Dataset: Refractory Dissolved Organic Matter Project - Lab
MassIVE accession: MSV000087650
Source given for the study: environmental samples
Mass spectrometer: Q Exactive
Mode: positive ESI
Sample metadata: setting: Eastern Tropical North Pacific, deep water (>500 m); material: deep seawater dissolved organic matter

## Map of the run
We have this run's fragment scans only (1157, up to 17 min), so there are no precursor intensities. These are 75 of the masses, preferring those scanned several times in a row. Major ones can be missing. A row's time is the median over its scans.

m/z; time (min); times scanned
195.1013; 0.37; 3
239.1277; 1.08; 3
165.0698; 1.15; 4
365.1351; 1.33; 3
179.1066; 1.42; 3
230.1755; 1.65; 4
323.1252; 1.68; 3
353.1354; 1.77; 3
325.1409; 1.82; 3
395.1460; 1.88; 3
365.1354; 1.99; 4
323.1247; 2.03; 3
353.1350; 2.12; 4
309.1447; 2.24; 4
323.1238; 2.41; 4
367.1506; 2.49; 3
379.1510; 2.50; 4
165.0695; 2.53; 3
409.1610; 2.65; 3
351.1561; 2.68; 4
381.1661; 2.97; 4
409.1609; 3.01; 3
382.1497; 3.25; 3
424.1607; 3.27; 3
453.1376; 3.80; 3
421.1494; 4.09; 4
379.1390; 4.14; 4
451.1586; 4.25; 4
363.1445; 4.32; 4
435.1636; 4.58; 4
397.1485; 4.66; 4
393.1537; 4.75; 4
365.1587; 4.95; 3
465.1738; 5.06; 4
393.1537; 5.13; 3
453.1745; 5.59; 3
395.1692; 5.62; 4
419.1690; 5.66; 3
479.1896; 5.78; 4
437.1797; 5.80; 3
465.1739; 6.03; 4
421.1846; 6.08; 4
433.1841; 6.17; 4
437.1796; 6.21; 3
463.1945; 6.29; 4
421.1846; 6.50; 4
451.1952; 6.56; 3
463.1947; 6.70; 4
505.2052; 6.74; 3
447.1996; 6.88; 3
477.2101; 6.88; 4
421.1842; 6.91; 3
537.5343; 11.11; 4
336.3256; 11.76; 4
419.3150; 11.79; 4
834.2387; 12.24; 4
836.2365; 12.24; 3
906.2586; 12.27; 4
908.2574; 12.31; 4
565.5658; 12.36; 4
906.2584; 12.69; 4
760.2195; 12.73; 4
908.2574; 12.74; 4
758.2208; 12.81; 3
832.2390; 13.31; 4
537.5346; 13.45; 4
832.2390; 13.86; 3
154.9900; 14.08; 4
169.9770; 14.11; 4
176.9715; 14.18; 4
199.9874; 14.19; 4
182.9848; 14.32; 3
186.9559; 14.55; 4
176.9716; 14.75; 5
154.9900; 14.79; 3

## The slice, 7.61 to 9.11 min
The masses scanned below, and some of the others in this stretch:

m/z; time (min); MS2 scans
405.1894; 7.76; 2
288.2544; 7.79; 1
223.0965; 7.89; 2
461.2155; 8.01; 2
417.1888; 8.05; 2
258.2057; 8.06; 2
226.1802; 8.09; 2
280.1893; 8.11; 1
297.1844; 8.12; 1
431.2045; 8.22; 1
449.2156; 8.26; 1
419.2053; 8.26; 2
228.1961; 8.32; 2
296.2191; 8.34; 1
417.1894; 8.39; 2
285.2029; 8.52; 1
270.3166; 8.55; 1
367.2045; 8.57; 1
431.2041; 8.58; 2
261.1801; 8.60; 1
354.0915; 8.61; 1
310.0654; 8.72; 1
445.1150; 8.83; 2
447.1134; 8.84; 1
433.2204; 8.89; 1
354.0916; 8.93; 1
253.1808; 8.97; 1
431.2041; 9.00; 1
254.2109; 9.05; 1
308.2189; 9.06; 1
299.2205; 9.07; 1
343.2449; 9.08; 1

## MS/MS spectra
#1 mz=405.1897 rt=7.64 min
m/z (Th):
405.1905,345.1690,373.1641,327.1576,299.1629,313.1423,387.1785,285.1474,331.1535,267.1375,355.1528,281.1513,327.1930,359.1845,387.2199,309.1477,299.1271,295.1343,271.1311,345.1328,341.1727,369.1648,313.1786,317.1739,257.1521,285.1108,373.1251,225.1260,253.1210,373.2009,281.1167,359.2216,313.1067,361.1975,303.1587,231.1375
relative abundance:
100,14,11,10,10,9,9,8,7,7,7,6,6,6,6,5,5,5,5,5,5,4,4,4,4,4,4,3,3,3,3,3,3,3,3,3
Composition C22H29O7+; not identified further. (p = 0.99).
Peak formulas, by exact mass: 225.1260 = C16H17O+ | 231.1375 = C15H19O2+ | 253.1210 = C17H17O2+ | 257.1521 = C17H21O2+ | 267.1375 = C18H19O2+ | 271.1311 = C17H19O3+ | 281.1513 = C19H21O2+ | 285.1108 = C17H17O4+ | 285.1474 = C18H21O3+ | 299.1271 = C18H19O4+ | 299.1629 = C19H23O3+ | 303.1587 = C18H23O4+ | 309.1477 = C20H21O3+ | 313.1423 = C19H21O4+ (loss of C3H8O3) | 313.1786 = C20H25O3+ (loss of C2H4O4) | 317.1739 = C19H25O4+ (loss of C3H4O3) | 327.1576 = C20H23O4+ (loss of C2H6O3) | 327.1930 = C21H27O3+ (loss of CH2O4) | 331.1535 = C19H23O5+ (loss of C3H6O2) | 341.1727 = C21H25O4+ (loss of CH2O2 + H2O) | 345.1328 = C19H21O6+ (loss of C3H8O) | 345.1690 = C20H25O5+ (loss of C2H4O2) | 355.1528 = C21H23O5+ | 359.1845 = C21H27O5+ (loss of CH2O2) | 373.1641 = C21H25O6+ (loss of CH4O) | 387.1785 = C22H27O6+ (loss of H2O) | 405.1905 = precursor

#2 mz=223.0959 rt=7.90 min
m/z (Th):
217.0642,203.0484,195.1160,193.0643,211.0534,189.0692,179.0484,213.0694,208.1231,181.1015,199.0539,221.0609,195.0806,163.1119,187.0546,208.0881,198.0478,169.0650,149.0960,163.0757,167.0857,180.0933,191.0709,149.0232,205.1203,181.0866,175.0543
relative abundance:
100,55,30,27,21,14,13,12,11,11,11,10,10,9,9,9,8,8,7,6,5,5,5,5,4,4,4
Composition C12H15O4+; not identified further. A better scan would help confirm this.

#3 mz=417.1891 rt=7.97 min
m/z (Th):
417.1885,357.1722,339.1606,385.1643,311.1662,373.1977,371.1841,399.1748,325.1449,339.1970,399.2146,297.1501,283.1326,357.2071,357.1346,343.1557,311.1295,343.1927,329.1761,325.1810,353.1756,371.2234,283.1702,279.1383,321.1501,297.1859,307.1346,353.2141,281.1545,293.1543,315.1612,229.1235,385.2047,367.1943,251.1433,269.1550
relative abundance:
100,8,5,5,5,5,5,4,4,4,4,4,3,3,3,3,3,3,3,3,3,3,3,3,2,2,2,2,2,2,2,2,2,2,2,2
Losses from the precursor: CO2 to 373.1977. No formula scored well. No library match.

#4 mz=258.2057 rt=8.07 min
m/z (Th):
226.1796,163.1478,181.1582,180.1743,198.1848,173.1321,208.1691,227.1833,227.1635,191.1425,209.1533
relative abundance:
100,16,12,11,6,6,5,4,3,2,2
Likely formula C14H27NO3 ([M+H]+, ion C14H28NO3+). (p = 0.97). Likely class: Fatty Acyls.
Structure candidates for C14H27NO3 [M+H]+, most likely first: COC(=O)CCCCCCCCCCCC(N)=O (in silico): 0.09 | 14-amino-14-oxotetradecanoic acid, NC(=O)CCCCCCCCCCCCC(=O)O (in silico): 0.03 | not listed: 0.88
Peak formulas, by exact mass: 163.1478 = C12H19+ | 173.1321 = C13H17+ | 180.1743 = C12H22N+ (loss of C2H6O3) | 181.1582 = C12H21O+ (loss of C2H7NO2) | 198.1848 = C12H24NO+ (loss of C2H4O2) | 208.1691 = C13H22NO+ | 226.1796 = C13H24NO2+ (loss of CH4O)

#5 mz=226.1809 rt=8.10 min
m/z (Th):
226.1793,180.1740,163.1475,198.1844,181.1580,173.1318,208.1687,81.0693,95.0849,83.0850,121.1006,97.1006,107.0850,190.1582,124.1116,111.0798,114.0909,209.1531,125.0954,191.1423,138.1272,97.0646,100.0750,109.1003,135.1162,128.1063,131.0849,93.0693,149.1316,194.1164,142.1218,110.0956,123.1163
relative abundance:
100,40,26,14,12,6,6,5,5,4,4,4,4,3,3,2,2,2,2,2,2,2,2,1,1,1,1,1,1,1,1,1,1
Composition C13H24NO2+; not identified further. (p = 1.00).
Peak formulas, by exact mass: 81.0693 = C6H9+ | 83.0850 = C6H11+ | 95.0849 = C7H11+ | 97.1006 = C7H13+ | 107.0850 = C8H11+ | 111.0798 = C7H11O+ | 114.0909 = C6H12NO+ | 121.1006 = C9H13+ | 124.1116 = C8H14N+ | 125.0954 = C8H13O+ | 138.1272 = C9H16N+ (loss of C4H8O2) | 163.1475 = C12H19+ (loss of CH5NO2) | 173.1318 = C13H17+ (loss of 2 H2O + NH3) | 180.1740 = C12H22N+ (loss of CH2O2) | 181.1580 = C12H21O+ (loss of CH3NO) | 190.1582 = C13H20N+ (loss of 2 H2O) | 191.1423 = C13H19O+ (loss of H2O + NH3) | 198.1844 = C12H24NO+ (loss of CO) | 208.1687 = C13H22NO+ (loss of H2O) | 209.1531 = C13H21O2+ (loss of NH3) | 226.1793 = precursor

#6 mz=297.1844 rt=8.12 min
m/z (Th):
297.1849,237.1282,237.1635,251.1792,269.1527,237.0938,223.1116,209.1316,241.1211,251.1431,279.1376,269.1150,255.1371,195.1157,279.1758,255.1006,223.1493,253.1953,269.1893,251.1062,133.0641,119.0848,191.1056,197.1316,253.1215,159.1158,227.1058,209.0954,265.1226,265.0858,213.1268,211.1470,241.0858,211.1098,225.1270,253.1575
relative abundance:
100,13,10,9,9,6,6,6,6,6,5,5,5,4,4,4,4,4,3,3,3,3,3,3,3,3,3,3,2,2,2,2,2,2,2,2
Composition C20H25O2+; not identified further. (p = 0.99).
Peak formulas, by exact mass: 119.0848 = C9H11+ | 133.0641 = C9H9O+ | 159.1158 = C12H15+ | 191.1056 = C12H15O2+ | 195.1157 = C15H15+ | 197.1316 = C15H17+ | 209.0954 = C15H13O+ (loss of C5H12O) | 209.1316 = C16H17+ (loss of C4H8O2) | 211.1470 = C16H19+ (loss of C4H6O2) | 213.1268 = C15H17O+ (loss of C5H8O) | 223.1116 = C16H15O+ (loss of C4H10O) | 225.1270 = C16H17O+ (loss of C4H8O) | 227.1058 = C15H15O2+ (loss of C5H10) | 237.1635 = C18H21+ (loss of C2H4O2) | 241.1211 = C16H17O2+ (loss of C4H8) | 251.1792 = C19H23+ (loss of CH2O2) | 253.1215 = C17H17O2+ (loss of C3H8) | 253.1575 = C18H21O+ (loss of C2H4O) | 255.1371 = C17H19O2+ (loss of C3H6) | 269.1527 = C18H21O2+ (loss of C2H4) | 269.1893 = C19H25O+ (loss of CO) | 297.1849 = precursor

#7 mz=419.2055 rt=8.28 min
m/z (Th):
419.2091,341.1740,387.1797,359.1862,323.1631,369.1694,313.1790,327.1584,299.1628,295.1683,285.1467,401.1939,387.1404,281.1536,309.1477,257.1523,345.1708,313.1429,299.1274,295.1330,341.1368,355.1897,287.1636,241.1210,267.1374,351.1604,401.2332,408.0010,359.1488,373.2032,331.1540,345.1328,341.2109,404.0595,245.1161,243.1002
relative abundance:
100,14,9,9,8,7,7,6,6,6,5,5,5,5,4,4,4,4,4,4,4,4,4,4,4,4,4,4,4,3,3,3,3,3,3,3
Composition C23H31O7+; not identified further. (p = 0.93).
Peak formulas, by exact mass: 241.1210 = C16H17O2+ | 243.1002 = C15H15O3+ | 245.1161 = C15H17O3+ | 257.1523 = C17H21O2+ | 267.1374 = C18H19O2+ | 285.1467 = C18H21O3+ | 287.1636 = C18H23O3+ | 295.1683 = C20H23O2+ | 299.1274 = C18H19O4+ | 299.1628 = C19H23O3+ | 309.1477 = C20H21O3+ | 313.1429 = C19H21O4+ | 313.1790 = C20H25O3+ | 323.1631 = C21H23O3+ | 327.1584 = C20H23O4+ (loss of C3H8O3) | 341.1368 = C20H21O5+ | 341.1740 = C21H25O4+ (loss of C2H6O3) | 341.2109 = C22H29O3+ (loss of CH2O4) | 345.1328 = C19H21O6+ (loss of C4H10O) | 355.1897 = C22H27O4+ (loss of CH2O2 + H2O) | 359.1488 = C20H23O6+ (loss of C3H8O) | 369.1694 = C22H25O5+ | 387.1797 = C22H27O6+ (loss of CH4O) | 401.1939 = C23H29O6+ (loss of H2O) | 419.2091 = precursor

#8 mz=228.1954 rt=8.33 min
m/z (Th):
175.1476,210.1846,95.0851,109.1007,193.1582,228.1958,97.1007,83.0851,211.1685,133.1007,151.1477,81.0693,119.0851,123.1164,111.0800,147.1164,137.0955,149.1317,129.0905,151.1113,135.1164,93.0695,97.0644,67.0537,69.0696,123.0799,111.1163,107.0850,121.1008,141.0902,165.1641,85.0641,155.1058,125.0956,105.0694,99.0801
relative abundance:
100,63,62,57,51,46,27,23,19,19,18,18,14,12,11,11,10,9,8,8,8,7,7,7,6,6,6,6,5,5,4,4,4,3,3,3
Composition C13H26NO2+; not identified further. (p = 1.00). Likely class: Fatty Acyls.
Peak formulas, by exact mass: 67.0537 = C5H7+ | 69.0696 = C5H9+ | 81.0693 = C6H9+ | 83.0851 = C6H11+ | 93.0695 = C7H9+ | 95.0851 = C7H11+ | 97.0644 = C6H9O+ | 97.1007 = C7H13+ | 107.0850 = C8H11+ | 109.1007 = C8H13+ | 111.0800 = C7H11O+ | 111.1163 = C8H15+ | 119.0851 = C9H11+ | 121.1008 = C9H13+ | 123.0799 = C8H11O+ | 123.1164 = C9H15+ | 129.0905 = C7H13O2+ (loss of C6H13N) | 133.1007 = C10H13+ | 135.1164 = C10H15+ | 141.0902 = C8H13O2+ (loss of C5H13N) | 147.1164 = C11H15+ | 149.1317 = C11H17+ | 151.1113 = C10H15O+ | 151.1477 = C11H19+ (loss of C2H7NO2) | 175.1476 = C13H19+ (loss of 2 H2O + NH3) | 193.1582 = C13H21O+ (loss of H2O + NH3) | 210.1846 = C13H24NO+ (loss of H2O) | 211.1685 = C13H23O2+ (loss of NH3) | 228.1958 = precursor

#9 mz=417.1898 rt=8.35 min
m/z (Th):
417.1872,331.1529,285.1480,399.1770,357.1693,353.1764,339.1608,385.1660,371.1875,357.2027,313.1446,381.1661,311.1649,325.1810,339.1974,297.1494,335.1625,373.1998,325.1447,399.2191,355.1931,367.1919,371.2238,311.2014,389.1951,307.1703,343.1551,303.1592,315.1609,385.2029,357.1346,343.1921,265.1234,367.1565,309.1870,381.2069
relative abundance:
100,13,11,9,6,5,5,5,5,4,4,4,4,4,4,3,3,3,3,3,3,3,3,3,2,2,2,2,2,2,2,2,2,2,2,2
Losses from the precursor: H2O to 399.1770, CO to 389.1951, CO2 to 373.1998, C5H8O4 to 285.1480. No formula scored well. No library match.

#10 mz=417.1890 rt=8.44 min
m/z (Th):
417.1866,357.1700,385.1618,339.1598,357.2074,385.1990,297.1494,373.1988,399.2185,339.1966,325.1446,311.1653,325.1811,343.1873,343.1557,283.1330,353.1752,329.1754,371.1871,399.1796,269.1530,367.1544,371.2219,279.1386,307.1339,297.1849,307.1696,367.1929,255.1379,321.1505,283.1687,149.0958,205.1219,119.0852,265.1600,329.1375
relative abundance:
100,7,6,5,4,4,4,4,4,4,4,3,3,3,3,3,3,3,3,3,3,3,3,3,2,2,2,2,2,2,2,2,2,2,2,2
Losses from the precursor: CH4O to 385.1618, CO2 to 373.1988, C2H2O3 to 343.1873. Low-mass fragments fit 149.0958 C10H13O+, 119.0852 C9H11+. No formula scored well. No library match.

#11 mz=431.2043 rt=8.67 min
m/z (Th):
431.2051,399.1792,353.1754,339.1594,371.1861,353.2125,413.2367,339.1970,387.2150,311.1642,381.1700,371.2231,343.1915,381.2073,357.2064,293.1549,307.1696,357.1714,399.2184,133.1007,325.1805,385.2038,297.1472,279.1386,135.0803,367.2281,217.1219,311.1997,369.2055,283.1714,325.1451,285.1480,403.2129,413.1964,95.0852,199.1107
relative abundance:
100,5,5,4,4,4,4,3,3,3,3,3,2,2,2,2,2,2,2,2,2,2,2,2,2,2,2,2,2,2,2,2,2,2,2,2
Best ion formula, uncertain: C24H31O7+. A better scan would help confirm this.

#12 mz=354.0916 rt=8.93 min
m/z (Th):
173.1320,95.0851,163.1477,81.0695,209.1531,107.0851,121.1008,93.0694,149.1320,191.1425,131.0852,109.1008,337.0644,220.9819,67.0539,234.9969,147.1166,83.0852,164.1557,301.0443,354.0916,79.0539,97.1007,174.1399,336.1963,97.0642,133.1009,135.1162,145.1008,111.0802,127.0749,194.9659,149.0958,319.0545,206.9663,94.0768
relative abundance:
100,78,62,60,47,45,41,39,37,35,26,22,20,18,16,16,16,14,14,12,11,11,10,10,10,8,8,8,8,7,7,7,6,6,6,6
Losses from the precursor: NH3 to 337.0644. Low-mass fragments fit 149.1320 C11H17+, 149.0958 C10H13O+, 147.1166 C11H15+, 145.1008 C11H13+, 135.1162 C10H15+, 133.1009 C10H13+, 131.0852 C10H11+, 127.0749 C7H11O2+, 121.1008 C9H13+, 111.0802 C7H11O+, 109.1008 C8H13+, 107.0851 C8H11+, 97.1007 C7H13+, 97.0642 C6H9O+, 95.0851 C7H11+, 93.0694 C7H9+, 83.0852 C6H11+, 81.0695 C6H9+, 79.0539 C6H7+, 67.0539 C5H7+. Formula candidates: C17H21ClNO3S+, score 0.39. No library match.

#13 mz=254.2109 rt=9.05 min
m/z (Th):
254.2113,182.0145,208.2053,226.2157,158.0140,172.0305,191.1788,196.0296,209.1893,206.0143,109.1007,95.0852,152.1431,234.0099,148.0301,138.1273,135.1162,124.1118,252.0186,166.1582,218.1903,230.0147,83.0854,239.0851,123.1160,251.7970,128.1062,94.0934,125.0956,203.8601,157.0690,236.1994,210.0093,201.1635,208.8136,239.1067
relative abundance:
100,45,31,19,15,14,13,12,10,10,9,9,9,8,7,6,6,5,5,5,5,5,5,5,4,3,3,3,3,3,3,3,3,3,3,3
Composition C15H28NO2+; not identified further. (p = 0.96).
Peak formulas, by exact mass: 83.0854 = C6H11+ | 95.0852 = C7H11+ | 109.1007 = C8H13+ | 123.1160 = C9H15+ | 124.1118 = C8H14N+ | 125.0956 = C8H13O+ | 128.1062 = C7H14NO+ | 135.1162 = C10H15+ | 138.1273 = C9H16N+ | 152.1431 = C10H18N+ | 166.1582 = C11H20N+ (loss of C4H8O2) | 191.1788 = C14H23+ (loss of CH5NO2) | 201.1635 = C15H21+ (loss of 2 H2O + NH3) | 208.2053 = C14H26N+ (loss of CH2O2) | 209.1893 = C14H25O+ (loss of CH3NO) | 218.1903 = C15H24N+ (loss of 2 H2O) | 226.2157 = C14H28NO+ (loss of CO) | 236.1994 = C15H26NO+ (loss of H2O) | 254.2113 = precursor

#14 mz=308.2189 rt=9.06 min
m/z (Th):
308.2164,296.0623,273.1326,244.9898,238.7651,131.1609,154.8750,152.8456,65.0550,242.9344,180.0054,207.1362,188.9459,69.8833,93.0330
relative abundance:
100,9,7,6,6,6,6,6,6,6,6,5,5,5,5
Composition C16H31NNaO3+; not identified further. Another ion of the same compound would help confirm this.

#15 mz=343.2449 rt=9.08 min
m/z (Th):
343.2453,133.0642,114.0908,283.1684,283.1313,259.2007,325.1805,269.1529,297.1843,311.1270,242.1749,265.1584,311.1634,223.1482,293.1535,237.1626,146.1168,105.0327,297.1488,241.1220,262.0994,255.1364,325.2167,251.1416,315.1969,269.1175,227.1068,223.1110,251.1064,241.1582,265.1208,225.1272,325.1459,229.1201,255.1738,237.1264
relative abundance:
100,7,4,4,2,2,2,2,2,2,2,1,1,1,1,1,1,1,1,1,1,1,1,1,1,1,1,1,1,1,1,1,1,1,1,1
Composition C17H36NaO5+; not identified further. Another ion of the same compound would help confirm this.

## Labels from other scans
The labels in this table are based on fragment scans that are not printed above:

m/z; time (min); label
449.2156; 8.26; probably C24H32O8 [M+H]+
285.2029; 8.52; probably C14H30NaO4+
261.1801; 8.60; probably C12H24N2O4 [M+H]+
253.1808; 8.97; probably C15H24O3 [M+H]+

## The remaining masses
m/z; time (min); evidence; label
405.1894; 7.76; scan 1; C22H29O7+
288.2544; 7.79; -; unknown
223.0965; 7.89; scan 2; probably C12H15O4+
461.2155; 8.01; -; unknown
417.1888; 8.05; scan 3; unknown
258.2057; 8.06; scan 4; probably C14H27NO3 [M+H]+
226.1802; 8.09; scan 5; C13H24NO2+
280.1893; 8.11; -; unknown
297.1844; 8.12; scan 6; C20H25O2+
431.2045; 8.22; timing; probably [M+H-H2O]+ of the molecule that gives 449.2156 (C24H32O8)
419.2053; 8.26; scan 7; C23H31O7+
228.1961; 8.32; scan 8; C13H26NO2+
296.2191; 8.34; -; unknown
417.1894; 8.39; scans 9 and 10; unknown
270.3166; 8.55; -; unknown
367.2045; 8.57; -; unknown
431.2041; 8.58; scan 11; tentatively C24H31O7+
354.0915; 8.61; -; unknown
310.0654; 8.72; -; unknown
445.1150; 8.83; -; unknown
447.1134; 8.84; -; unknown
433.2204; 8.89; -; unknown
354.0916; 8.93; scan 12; unknown
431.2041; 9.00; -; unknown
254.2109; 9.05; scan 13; C15H28NO2+
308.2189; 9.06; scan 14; probably C16H31NNaO3+
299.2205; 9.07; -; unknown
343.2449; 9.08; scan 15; probably C17H36NaO5+

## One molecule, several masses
- At 8.26 min, 2 masses probably come from one molecule, C24H32O8: 449.2156 [M+H]+ and 431.2045 [M+H-H2O]+.